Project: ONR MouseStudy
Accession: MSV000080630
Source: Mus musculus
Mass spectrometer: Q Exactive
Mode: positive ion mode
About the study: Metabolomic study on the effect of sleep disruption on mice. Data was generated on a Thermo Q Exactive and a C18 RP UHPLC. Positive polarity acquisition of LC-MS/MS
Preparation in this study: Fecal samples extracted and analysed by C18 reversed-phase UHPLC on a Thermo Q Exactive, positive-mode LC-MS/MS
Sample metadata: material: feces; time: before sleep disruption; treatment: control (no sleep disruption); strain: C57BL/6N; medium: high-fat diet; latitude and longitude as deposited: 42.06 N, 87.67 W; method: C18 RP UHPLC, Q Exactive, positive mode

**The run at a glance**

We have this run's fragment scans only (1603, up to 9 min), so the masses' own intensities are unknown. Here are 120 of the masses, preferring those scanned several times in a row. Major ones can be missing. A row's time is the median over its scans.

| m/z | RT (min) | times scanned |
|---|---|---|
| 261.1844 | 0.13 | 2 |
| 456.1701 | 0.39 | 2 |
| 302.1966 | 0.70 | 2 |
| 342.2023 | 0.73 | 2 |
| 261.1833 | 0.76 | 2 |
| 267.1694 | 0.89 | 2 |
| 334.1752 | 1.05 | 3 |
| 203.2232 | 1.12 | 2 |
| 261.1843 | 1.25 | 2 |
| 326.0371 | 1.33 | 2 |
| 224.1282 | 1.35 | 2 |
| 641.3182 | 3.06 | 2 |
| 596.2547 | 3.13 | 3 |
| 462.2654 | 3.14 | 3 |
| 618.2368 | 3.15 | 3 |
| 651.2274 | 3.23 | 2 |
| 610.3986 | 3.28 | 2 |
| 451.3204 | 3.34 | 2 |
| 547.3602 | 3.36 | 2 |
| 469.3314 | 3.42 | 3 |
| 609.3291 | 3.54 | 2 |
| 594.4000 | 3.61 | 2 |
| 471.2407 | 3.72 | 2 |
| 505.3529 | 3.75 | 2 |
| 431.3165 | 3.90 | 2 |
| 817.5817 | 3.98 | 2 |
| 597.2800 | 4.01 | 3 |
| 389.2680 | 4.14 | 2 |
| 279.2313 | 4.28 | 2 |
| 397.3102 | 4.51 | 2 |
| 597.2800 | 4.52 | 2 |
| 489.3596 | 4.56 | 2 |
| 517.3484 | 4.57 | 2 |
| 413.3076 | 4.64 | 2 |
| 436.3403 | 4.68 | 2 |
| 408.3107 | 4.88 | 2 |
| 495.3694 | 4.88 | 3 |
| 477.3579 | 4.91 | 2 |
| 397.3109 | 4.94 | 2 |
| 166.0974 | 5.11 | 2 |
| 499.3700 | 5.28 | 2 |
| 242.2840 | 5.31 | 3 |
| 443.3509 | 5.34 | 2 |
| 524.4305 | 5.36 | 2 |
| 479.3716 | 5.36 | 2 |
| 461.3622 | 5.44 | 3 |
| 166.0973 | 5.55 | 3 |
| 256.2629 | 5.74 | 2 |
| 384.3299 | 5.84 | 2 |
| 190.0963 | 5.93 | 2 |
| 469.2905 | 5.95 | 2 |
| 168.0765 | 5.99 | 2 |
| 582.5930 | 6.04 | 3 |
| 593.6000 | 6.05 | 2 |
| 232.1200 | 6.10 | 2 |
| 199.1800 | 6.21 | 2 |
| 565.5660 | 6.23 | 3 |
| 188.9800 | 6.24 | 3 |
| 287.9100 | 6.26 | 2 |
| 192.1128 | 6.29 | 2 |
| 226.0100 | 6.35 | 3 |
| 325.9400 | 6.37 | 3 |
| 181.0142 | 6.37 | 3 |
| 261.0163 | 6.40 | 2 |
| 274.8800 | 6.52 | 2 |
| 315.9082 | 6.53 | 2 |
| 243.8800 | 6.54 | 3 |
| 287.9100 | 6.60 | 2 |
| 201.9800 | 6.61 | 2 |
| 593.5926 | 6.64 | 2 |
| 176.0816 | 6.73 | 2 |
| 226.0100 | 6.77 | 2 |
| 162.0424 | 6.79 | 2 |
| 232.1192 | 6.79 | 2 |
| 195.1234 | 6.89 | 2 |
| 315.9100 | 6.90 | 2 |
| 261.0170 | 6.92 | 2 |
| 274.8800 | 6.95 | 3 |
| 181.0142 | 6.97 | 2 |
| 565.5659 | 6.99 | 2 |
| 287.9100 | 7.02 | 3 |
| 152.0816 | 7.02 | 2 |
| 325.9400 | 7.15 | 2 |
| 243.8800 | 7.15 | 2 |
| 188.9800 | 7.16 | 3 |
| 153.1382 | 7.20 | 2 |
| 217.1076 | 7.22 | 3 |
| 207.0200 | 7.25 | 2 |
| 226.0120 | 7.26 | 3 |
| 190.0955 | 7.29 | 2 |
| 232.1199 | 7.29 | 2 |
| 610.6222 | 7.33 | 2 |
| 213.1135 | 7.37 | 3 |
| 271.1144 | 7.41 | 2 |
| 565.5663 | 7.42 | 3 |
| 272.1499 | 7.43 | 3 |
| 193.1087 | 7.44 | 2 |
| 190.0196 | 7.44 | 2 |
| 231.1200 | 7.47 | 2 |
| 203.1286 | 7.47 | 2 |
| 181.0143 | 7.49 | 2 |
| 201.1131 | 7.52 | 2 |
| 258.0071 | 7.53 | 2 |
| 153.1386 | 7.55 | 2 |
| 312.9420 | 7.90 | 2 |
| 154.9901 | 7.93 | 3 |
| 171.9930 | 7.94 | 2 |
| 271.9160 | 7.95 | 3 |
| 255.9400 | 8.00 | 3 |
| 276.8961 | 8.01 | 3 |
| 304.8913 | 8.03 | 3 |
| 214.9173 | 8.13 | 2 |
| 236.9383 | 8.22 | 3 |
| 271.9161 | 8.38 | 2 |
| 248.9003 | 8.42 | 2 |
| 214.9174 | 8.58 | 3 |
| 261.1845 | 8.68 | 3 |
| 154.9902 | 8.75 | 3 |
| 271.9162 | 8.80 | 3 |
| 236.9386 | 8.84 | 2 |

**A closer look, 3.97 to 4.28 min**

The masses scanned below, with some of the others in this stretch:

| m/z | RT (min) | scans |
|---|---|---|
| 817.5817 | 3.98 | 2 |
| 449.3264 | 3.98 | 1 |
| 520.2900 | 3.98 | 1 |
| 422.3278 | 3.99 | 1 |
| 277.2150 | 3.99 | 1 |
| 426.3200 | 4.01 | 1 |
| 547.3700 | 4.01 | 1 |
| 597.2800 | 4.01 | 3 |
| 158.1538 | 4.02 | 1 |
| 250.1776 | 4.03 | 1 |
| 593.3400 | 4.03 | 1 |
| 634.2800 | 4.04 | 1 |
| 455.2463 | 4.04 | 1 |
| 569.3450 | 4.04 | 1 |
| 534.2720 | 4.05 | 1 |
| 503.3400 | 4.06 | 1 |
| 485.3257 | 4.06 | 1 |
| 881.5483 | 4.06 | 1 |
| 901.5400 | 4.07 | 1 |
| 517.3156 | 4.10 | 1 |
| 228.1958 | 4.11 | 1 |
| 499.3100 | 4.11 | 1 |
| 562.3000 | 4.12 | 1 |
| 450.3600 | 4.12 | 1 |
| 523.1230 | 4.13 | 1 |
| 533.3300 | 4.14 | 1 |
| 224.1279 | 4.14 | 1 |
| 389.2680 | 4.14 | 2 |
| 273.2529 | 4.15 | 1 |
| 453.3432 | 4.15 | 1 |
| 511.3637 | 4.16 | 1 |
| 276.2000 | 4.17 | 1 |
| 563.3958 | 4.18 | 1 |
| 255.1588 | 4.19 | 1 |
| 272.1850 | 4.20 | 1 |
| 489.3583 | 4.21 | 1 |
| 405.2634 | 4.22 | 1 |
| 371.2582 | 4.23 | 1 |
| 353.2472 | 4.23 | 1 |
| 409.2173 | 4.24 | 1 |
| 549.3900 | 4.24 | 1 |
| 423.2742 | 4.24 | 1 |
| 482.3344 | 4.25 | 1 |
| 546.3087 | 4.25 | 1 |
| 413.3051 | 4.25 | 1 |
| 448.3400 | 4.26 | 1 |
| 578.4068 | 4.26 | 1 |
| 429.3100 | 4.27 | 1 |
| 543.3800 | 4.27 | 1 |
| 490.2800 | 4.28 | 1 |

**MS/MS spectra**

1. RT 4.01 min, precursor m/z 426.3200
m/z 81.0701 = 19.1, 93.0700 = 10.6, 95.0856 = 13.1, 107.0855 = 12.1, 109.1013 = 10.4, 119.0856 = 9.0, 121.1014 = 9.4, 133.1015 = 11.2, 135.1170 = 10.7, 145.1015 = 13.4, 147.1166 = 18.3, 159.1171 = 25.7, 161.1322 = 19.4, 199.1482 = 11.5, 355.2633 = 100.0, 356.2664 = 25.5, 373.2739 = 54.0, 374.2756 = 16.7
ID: Likely Muricholic acid, CC(CCC(=O)O)C1CCC2C3C(O)C(O)C4CC(O)CCC4(C)C3CCC12C (C24H40O5, [M+NH4]+). Estimated probability 0.71.
Peak assignments:
81.0701 C6H9+
93.0700 C7H9+
95.0856 C7H11+
107.0855 C8H11+
109.1013 C8H13+
119.0856 C9H11+
121.1014 C9H13+
133.1015 C10H13+
135.1170 C10H15+
145.1015 C11H13+
147.1166 C11H15+
159.1171 C12H15+
161.1322 C12H17+
199.1482 C15H19+
355.2633 C24H35O2+
373.2739 C24H37O3+ (2 H2O + NH3 lost)
Chance of each structure for C24H40O5 [M+NH4]+:
Muricholic acid, CC(CCC(=O)O)C1CCC2C3C(O)C(O)C4CC(O)CCC4(C)C3CCC12C, p=71%
CC(CCC(=O)O)C1CCC2C3C(O)CC4CC(O)CCC4(C)C3C(O)CC12C, p=5%
none of these, p=24%

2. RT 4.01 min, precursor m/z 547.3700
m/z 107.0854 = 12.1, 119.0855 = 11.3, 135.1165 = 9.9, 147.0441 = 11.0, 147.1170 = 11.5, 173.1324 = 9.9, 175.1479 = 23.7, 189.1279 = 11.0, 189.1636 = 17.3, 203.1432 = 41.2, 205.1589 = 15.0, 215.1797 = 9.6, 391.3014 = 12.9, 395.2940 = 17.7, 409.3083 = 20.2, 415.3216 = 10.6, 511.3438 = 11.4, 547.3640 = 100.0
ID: Fragments with one fitting formula: 173.1324 C13H17+, 147.1170 C11H15+, 135.1165 C10H15+, 119.0855 C9H11+, 107.0854 C8H11+.

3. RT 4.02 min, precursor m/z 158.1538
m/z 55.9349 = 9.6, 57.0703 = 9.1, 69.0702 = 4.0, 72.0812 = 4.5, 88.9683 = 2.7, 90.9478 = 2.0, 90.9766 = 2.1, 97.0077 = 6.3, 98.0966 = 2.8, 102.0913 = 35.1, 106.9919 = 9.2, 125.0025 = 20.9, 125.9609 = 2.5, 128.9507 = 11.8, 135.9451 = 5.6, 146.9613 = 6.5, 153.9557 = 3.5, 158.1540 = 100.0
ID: C9H20NO+; most likely C9H19NO as [M+H]+. No structure assigned.

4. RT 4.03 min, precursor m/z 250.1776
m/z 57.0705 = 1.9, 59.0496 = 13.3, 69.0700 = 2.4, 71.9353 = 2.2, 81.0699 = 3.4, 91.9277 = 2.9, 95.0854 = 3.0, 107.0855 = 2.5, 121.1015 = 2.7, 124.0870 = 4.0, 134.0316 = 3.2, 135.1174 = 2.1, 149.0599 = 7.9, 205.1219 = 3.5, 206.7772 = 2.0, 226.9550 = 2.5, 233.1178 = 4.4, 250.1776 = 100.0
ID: Tentatively 13-aminotridec-8-enoic acid, NCCCCC=CCCCCCCC(=O)O or a related isomer (C13H25NO2, [M+Na]+). Estimated probability 0.62. Class: Fatty Acyls. Another ion of the same compound would help confirm this.
Peak assignments:
57.0705 C4H9+
59.0496 C3H7O+
69.0700 C5H9+
81.0699 C6H9+
95.0854 C7H11+
107.0855 C8H11+
121.1015 C9H13+
135.1174 C10H15+
250.1776 C13H25NNaO2+ precursor

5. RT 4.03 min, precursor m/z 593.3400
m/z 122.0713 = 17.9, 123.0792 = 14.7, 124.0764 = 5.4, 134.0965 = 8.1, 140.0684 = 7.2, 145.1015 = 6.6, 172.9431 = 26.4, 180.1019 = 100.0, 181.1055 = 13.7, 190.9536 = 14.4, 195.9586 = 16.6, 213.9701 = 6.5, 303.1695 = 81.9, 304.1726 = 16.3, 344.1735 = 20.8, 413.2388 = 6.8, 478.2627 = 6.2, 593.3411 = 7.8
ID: Fragments with one fitting formula: 145.1015 C11H13+, 134.0965 C9H12N+, 124.0764 C7H10NO+.

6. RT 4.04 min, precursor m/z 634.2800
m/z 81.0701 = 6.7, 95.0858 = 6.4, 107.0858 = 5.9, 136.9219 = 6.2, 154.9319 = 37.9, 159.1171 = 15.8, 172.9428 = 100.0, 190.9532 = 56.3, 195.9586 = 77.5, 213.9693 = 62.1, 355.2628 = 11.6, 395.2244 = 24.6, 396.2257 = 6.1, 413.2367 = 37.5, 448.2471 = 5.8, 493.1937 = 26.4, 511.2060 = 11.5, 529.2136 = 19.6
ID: Fragments with one fitting formula: 159.1171 C12H15+, 107.0858 C8H11+, 95.0858 C7H11+, 81.0701 C6H9+.

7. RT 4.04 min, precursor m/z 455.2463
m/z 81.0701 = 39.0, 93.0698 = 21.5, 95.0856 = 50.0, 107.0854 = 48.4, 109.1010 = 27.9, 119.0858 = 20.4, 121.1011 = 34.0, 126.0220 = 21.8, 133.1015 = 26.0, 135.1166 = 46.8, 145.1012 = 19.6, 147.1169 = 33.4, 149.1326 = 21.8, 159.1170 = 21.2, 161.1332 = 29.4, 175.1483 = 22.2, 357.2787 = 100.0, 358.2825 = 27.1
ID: [M+H-H2O]+ of C24H40O7S; probably CC(CCC(=O)O)C1CCC2C3CCC4CC(OS(=O)(=O)O)CCC4(C)C3CC(O)C12C or a near isomer. Estimated probability 0.79. Class: Steroids and steroid derivatives.
Peak assignments:
81.0701 C6H9+
93.0698 C7H9+
95.0856 C7H11+
107.0854 C8H11+
109.1010 C8H13+
119.0858 C9H11+
121.1011 C9H13+
133.1015 C10H13+
135.1166 C10H15+
145.1012 C11H13+
147.1169 C11H15+
149.1326 C11H17+
159.1170 C12H15+
161.1332 C12H17+
175.1483 C13H19+
357.2787 C24H37O2+ (H2O4S lost)
Chance of each structure for C24H40O7S [M+H-H2O]+:
CC(CCC(=O)O)C1CCC2C3CCC4CC(OS(=O)(=O)O)CCC4(C)C3CC(O)C12C, p=18%
deoxycholic acid sulfate, CC(CCC(=O)OS(=O)(=O)O)C1CCC2C3C(O)CC4CCCCC4(C)C3CC(O)C12C, p=3%
none of these, p=79%

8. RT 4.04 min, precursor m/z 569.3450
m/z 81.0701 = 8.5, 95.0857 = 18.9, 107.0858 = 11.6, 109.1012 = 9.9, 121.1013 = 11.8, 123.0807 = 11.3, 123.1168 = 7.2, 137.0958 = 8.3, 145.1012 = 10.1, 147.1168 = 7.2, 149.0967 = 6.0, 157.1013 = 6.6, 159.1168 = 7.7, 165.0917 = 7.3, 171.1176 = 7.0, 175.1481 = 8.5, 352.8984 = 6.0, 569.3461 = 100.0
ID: Fragments with one fitting formula: 171.1176 C13H15+, 159.1168 C12H15+, 157.1013 C12H13+, 149.0967 C10H13O+, 147.1168 C11H15+, 145.1012 C11H13+, 123.1168 C9H15+, 121.1013 C9H13+, 109.1012 C8H13+, 107.0858 C8H11+, 95.0857 C7H11+, 81.0701 C6H9+. Tentative formulas, best first: C27H54O10P+ 0.17; C34H49O7+ 0.14.

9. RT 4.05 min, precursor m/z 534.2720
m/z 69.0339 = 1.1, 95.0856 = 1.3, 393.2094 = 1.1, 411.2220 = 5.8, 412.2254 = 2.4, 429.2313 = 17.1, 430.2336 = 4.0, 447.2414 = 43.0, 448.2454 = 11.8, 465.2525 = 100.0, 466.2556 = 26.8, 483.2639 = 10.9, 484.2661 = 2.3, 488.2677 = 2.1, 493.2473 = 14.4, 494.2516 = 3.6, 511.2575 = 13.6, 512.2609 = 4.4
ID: Tentative formulas, best first: C25H44NO9S+ 0.17.

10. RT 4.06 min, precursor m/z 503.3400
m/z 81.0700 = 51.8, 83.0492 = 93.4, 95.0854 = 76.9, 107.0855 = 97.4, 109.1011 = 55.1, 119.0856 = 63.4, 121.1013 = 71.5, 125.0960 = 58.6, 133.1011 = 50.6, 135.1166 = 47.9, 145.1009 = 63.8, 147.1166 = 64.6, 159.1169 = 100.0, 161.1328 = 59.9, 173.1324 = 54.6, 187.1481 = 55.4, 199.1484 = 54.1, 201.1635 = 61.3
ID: C30H47O6+; most likely C30H46O6 as [M+H]+. No structure assigned. A better scan would help confirm this. Estimated probability 0.72.
Peak assignments:
81.0700 C6H9+
83.0492 C5H7O+
95.0854 C7H11+
107.0855 C8H11+
109.1011 C8H13+
119.0856 C9H11+
121.1013 C9H13+
125.0960 C8H13O+
133.1011 C10H13+
135.1166 C10H15+
145.1009 C11H13+
147.1166 C11H15+
159.1169 C12H15+
161.1328 C12H17+
173.1324 C13H17+
187.1481 C14H19+
199.1484 C15H19+
201.1635 C15H21+

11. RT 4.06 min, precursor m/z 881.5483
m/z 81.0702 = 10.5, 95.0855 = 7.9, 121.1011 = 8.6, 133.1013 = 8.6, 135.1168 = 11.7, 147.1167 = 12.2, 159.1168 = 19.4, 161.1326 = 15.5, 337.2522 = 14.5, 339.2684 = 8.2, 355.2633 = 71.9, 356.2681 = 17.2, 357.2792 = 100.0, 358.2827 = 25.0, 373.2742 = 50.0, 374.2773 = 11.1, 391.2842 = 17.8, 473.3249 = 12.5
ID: Fragments with one fitting formula: 161.1326 C12H17+, 159.1168 C12H15+, 147.1167 C11H15+, 135.1168 C10H15+, 133.1013 C10H13+, 121.1011 C9H13+, 95.0855 C7H11+, 81.0702 C6H9+.

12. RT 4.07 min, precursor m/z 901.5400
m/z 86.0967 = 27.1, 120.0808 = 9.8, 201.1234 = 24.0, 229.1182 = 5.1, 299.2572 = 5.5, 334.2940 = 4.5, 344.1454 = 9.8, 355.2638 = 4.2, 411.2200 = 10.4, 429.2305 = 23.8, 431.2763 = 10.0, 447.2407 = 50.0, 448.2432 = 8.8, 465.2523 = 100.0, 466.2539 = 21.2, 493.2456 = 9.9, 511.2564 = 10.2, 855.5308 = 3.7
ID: Fragments with one fitting formula: 120.0808 C8H10N+, 86.0967 C5H12N+.

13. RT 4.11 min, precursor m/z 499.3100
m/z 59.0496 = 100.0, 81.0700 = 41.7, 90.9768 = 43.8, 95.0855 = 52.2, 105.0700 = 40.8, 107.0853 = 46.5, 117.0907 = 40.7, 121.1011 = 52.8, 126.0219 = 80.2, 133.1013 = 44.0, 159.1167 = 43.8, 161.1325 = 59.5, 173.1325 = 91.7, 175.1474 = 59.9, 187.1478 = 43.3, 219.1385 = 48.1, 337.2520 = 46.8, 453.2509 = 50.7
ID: Fragments with one fitting formula: 173.1325 C13H17+, 161.1325 C12H17+, 159.1167 C12H15+, 133.1013 C10H13+, 121.1011 C9H13+, 107.0853 C8H11+, 105.0700 C8H9+, 95.0855 C7H11+, 81.0700 C6H9+, 59.0496 C3H7O+.

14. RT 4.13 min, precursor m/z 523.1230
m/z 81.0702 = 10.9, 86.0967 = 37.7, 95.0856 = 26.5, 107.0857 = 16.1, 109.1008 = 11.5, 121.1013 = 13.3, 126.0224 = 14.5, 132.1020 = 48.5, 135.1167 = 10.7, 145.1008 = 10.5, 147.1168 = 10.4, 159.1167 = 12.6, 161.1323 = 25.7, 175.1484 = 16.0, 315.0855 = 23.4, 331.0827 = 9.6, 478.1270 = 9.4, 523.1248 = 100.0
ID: Fragments with one fitting formula: 161.1323 C12H17+, 159.1167 C12H15+, 147.1168 C11H15+, 145.1008 C11H13+, 135.1167 C10H15+, 121.1013 C9H13+, 109.1008 C8H13+, 107.0857 C8H11+, 95.0856 C7H11+, 86.0967 C5H12N+, 81.0702 C6H9+.

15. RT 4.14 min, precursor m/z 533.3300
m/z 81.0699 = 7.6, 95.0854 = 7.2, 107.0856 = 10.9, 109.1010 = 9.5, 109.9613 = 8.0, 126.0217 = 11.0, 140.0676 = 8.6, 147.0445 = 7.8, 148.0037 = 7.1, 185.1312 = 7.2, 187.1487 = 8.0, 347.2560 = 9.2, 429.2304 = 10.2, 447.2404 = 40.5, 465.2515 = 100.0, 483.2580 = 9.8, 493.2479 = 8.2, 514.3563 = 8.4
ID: Fragments with one fitting formula: 109.1010 C8H13+, 107.0856 C8H11+, 95.0854 C7H11+, 81.0699 C6H9+.

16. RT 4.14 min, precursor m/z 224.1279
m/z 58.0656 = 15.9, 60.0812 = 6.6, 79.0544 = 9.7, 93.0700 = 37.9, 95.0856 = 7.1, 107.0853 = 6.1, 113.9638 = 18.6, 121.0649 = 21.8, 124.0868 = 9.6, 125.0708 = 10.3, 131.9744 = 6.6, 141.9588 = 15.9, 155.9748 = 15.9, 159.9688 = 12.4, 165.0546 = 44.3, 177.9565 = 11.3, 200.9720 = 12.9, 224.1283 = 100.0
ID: Best ion formula, uncertain: C12H18NO3+. Estimated probability 0.81.
Peak assignments:
58.0656 C3H8N+
60.0812 C3H10N+
79.0544 C6H7+
93.0700 C7H9+
95.0856 C7H11+
107.0853 C8H11+
121.0649 C8H9O+
165.0546 C9H9O3+ (C3H9N lost)
224.1283 C12H18NO3+ precursor

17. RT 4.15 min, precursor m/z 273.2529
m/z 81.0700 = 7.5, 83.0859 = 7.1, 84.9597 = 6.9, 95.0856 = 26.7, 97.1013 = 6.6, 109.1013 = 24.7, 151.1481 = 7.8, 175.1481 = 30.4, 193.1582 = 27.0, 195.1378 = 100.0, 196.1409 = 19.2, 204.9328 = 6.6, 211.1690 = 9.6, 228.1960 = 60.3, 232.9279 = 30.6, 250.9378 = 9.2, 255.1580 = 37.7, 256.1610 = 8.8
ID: Mass differences fit C2H7N to 228.1960. Fragments with one fitting formula: 97.1013 C7H13+, 83.0859 C6H11+.

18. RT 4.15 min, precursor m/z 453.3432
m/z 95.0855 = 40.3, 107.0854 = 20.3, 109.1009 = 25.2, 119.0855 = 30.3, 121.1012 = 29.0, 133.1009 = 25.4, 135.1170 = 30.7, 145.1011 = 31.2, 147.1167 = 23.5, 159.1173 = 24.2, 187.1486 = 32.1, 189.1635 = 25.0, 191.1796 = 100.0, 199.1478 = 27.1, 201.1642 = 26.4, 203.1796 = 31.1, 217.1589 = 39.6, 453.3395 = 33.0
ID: Best ion formula, uncertain: C24H45N4O4+. The call may need more than this one scan. Estimated probability 0.55.
Peak assignments:
95.0855 C7H11+
107.0854 C8H11+
109.1009 C8H13+
119.0855 C9H11+
121.1012 C9H13+
133.1009 C10H13+
135.1170 C10H15+
145.1011 C11H13+
147.1167 C11H15+
159.1173 C12H15+
187.1486 C14H19+
189.1635 C14H21+
191.1796 C14H23+
199.1478 C15H19+
201.1642 C15H21+
203.1796 C15H23+
217.1589 C15H21O+
453.3395 C24H45N4O4+ precursor
Chance of each structure for C24H44N4O4 [M+H]+:
O=C1CCCCCNC(=O)CCCCCNC(=O)CCCCCNC(=O)CCCCCN1, p=20%
none of these, p=80%

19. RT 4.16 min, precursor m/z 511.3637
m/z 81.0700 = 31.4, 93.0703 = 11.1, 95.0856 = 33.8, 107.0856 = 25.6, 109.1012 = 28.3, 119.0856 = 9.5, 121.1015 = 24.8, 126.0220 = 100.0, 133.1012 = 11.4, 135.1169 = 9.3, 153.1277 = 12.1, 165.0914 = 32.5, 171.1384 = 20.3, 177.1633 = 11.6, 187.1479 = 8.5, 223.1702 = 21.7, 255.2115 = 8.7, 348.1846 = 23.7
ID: C29H51O7+; most likely C29H50O7 as [M+H]+. No structure assigned. A better scan would help confirm this. Estimated probability 0.72.
Peak assignments:
81.0700 C6H9+
93.0703 C7H9+
95.0856 C7H11+
107.0856 C8H11+
109.1012 C8H13+
119.0856 C9H11+
121.1015 C9H13+
133.1012 C10H13+
135.1169 C10H15+
153.1277 C10H17O+
165.0914 C10H13O2+
171.1384 C10H19O2+
177.1633 C13H21+
187.1479 C14H19+
223.1702 C14H23O2+
255.2115 C19H27+

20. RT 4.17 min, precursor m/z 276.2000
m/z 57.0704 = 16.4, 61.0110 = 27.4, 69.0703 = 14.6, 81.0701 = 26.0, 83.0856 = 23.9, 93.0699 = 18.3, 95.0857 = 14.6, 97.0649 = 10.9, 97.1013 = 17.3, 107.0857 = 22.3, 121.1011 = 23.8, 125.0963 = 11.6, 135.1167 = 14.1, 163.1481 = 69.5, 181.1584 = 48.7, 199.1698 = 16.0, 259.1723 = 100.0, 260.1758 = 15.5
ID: Best ion formula, uncertain: C14H30NO2S+. A better scan would help confirm this. Estimated probability 0.70.
Peak assignments:
57.0704 C4H9+
61.0110 C2H5S+
69.0703 C5H9+
81.0701 C6H9+
83.0856 C6H11+
93.0699 C7H9+
95.0857 C7H11+
97.0649 C6H9O+
97.1013 C7H13+
107.0857 C8H11+
121.1011 C9H13+
125.0963 C8H13O+
135.1167 C10H15+
163.1481 C12H19+
181.1584 C12H21O+
199.1698 C12H23O2+ (C2H7NS lost)
259.1723 C14H27O2S+ (NH3 lost)

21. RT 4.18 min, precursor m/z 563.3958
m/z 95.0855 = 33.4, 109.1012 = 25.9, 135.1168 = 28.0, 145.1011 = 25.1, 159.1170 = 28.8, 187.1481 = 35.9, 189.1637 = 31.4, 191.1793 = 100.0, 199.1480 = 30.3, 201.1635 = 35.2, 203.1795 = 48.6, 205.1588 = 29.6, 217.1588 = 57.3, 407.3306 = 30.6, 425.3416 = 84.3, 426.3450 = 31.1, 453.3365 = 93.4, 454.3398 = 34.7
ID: C33H55O7+; most likely C33H54O7 as [M+H]+. No structure assigned. Estimated probability 0.85.
Peak assignments:
95.0855 C7H11+
109.1012 C8H13+
135.1168 C10H15+
145.1011 C11H13+
159.1170 C12H15+
187.1481 C14H19+
189.1637 C14H21+
191.1793 C14H23+
199.1480 C15H19+
201.1635 C15H21+
203.1795 C15H23+
205.1588 C14H21O+
217.1588 C15H21O+
425.3416 C29H45O2+
453.3365 C30H45O3+

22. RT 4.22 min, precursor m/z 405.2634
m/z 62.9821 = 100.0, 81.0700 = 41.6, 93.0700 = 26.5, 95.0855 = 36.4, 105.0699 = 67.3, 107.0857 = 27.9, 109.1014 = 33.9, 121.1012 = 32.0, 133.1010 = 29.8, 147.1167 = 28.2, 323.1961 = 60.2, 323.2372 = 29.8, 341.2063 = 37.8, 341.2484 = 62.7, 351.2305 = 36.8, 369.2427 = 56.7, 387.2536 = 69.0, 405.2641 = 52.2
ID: The ion is C24H37O5+. Estimated probability 0.99. Class: Steroids and steroid derivatives.
Peak assignments:
81.0700 C6H9+
93.0700 C7H9+
95.0855 C7H11+
105.0699 C8H9+
107.0857 C8H11+
109.1014 C8H13+
121.1012 C9H13+
133.1010 C10H13+
147.1167 C11H15+
323.2372 C23H31O+
341.2484 C23H33O2+ (CH2O2 + H2O lost)
351.2305 C24H31O2+ (3 H2O lost)
369.2427 C24H33O3+ (2 H2O lost)
387.2536 C24H35O4+ (H2O lost)
405.2641 C24H37O5+ precursor

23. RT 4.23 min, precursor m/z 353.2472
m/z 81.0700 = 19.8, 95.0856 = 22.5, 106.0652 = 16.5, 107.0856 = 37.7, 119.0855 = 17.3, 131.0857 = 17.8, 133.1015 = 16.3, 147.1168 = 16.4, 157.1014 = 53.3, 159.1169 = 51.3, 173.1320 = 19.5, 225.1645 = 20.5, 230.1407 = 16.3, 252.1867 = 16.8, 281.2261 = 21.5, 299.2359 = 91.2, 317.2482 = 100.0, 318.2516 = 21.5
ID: Tentative formulas, best first: C24H33O2+ 0.67. Assuming C24H33O2+: peaks explained: 299.2359 C21H31O+, 281.2261 C21H29+, 225.1645 C17H21+, 173.1320 C13H17+, 159.1169 C12H15+, 157.1014 C12H13+, 147.1168 C11H15+, 133.1015 C10H13+, 131.0857 C10H11+, 119.0855 C9H11+, 107.0856 C8H11+, 95.0856 C7H11+, 81.0700 C6H9+.

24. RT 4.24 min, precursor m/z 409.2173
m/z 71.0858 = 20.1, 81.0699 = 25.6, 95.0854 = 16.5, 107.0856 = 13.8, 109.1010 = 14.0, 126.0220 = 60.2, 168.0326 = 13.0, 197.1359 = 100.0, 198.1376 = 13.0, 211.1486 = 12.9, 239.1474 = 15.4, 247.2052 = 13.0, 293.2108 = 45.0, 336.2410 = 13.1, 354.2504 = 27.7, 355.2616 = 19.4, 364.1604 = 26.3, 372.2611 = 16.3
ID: Mass differences fit C2H7N to 364.1604. Fragments with one fitting formula: 109.1010 C8H13+, 107.0856 C8H11+, 95.0854 C7H11+, 81.0699 C6H9+, 71.0858 C5H11+.

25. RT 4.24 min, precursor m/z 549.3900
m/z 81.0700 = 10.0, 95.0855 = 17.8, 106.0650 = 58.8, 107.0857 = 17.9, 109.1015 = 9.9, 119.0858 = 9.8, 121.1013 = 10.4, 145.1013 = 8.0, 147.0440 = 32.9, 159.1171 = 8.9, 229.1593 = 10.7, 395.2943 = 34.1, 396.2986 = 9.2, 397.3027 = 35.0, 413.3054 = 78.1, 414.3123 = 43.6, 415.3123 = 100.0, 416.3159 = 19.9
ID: Fragments with one fitting formula: 159.1171 C12H15+, 145.1013 C11H13+, 121.1013 C9H13+, 119.0858 C9H11+, 109.1015 C8H13+, 107.0857 C8H11+, 106.0650 C7H8N+, 95.0855 C7H11+, 81.0700 C6H9+.

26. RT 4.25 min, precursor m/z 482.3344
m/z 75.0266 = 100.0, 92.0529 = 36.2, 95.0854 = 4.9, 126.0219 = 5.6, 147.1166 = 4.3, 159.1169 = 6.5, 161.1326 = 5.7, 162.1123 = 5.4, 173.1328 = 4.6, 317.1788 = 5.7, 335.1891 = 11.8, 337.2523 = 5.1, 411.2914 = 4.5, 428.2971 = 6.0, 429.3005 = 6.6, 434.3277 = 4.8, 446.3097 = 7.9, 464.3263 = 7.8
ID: Fragments with one fitting formula: 161.1326 C12H17+, 159.1169 C12H15+.

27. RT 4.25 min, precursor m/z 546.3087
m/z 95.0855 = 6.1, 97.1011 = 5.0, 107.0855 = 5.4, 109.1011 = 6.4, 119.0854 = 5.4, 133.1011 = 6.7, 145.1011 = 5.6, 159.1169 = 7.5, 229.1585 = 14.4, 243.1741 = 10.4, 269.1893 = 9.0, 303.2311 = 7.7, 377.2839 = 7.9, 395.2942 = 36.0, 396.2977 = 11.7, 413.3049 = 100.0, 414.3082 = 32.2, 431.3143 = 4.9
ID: Best ion formula, uncertain: C27H48NO8S+.

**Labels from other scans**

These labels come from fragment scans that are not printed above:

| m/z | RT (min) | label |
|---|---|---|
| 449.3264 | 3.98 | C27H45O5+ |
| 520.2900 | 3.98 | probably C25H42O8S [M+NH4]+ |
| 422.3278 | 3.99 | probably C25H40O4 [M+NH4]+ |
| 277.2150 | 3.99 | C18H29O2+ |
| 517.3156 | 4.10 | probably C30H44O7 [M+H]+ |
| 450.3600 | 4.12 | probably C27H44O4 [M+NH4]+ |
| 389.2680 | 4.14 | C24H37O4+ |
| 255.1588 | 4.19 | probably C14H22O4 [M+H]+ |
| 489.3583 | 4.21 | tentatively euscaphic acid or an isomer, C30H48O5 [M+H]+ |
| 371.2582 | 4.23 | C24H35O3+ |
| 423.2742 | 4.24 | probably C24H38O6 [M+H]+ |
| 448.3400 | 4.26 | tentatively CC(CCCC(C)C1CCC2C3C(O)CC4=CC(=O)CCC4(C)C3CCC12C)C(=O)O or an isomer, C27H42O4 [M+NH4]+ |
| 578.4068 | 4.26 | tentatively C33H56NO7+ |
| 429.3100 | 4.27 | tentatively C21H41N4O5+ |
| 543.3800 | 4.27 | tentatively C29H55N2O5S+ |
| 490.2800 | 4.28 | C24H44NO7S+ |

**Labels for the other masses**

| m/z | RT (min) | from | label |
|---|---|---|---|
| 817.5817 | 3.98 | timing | probably [2M+H]+ of the molecule that gives 426.3200 (likely Muricholic acid) |
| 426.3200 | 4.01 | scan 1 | likely Muricholic acid, C24H40O5 [M+NH4]+ |
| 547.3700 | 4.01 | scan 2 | unknown |
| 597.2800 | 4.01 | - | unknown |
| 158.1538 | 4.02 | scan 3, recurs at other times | probably C9H19NO [M+H]+ (perhaps background, or a peak's tail) |
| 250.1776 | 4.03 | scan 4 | tentatively 13-aminotridec-8-enoic acid or an isomer, C13H25NO2 [M+Na]+ |
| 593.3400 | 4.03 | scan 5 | unknown |
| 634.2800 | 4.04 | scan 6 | unknown |
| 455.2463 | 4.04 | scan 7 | likely CC(CCC(=O)O)C1CCC2C3CCC4CC(OS(=O)(=O)O)CCC4(C)C3CC(O)C12C or an isomer, C24H40O7S [M+H-H2O]+ |
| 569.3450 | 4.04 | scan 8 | unknown |
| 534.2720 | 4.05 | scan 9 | unknown |
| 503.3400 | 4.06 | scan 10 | probably C30H46O6 [M+H]+ |
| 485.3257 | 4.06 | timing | probably [M+H-H2O]+ of the molecule that gives 503.3400 (C30H46O6) |
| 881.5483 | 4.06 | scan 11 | unknown |
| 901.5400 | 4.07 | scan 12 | unknown |
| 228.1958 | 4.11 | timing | probably [M+H]+ of the molecule that gives 250.1776 (tentatively 13-aminotridec-8-enoic acid or an isomer) |
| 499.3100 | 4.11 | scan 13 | unknown |
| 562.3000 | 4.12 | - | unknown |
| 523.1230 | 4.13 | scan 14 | unknown |
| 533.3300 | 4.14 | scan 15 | unknown |
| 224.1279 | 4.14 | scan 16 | tentatively C12H18NO3+ |
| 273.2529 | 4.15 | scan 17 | unknown |
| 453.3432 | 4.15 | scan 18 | tentatively C24H45N4O4+ |
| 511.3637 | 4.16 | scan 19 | probably C29H50O7 [M+H]+ |
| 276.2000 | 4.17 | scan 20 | tentatively C14H30NO2S+ |
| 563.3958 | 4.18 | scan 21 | probably C33H54O7 [M+H]+ |
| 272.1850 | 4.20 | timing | probably [M+NH4]+ of the molecule that gives 255.1588 (C14H22O4) |
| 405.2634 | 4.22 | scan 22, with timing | probably [M+H-H2O]+ of the molecule that gives 423.2742 (C24H38O6) |
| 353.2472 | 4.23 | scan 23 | unknown |
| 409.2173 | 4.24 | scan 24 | unknown |
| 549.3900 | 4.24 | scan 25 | unknown |
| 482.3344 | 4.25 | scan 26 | unknown |
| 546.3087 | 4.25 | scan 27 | tentatively C27H48NO8S+ |
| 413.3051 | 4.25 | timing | probably [M+H-H2O]+ of the molecule that gives 448.3400 (C27H42O4) |

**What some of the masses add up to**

- At 4.01 min, 2 masses probably come from one molecule, likely Muricholic acid (C24H40O5): 426.3200 [M+NH4]+ and 817.5817 [2M+H]+.
- At 4.03 min, 2 masses probably come from one molecule, tentatively 13-aminotridec-8-enoic acid or an isomer (C13H25NO2): 250.1776 [M+Na]+ and 228.1958 [M+H]+.
- At 4.06 min, 2 masses probably come from one molecule, C30H46O6: 503.3400 [M+H]+ and 485.3257 [M+H-H2O]+.
- At 4.19 min, 2 masses probably come from one molecule, C14H22O4: 255.1588 [M+H]+ and 272.1850 [M+NH4]+.
- At 4.24 min, 2 masses probably come from one molecule, C24H38O6: 423.2742 [M+H]+ and 405.2634 [M+H-H2O]+.
- At 4.26 min, 2 masses probably come from one molecule, tentatively CC(CCCC(C)C1CCC2C3C(O)CC4=CC(=O)CCC4(C)C3CCC12C)C(=O)O or an isomer (C27H42O4): 448.3400 [M+NH4]+ and 413.3051 [M+H-H2O]+.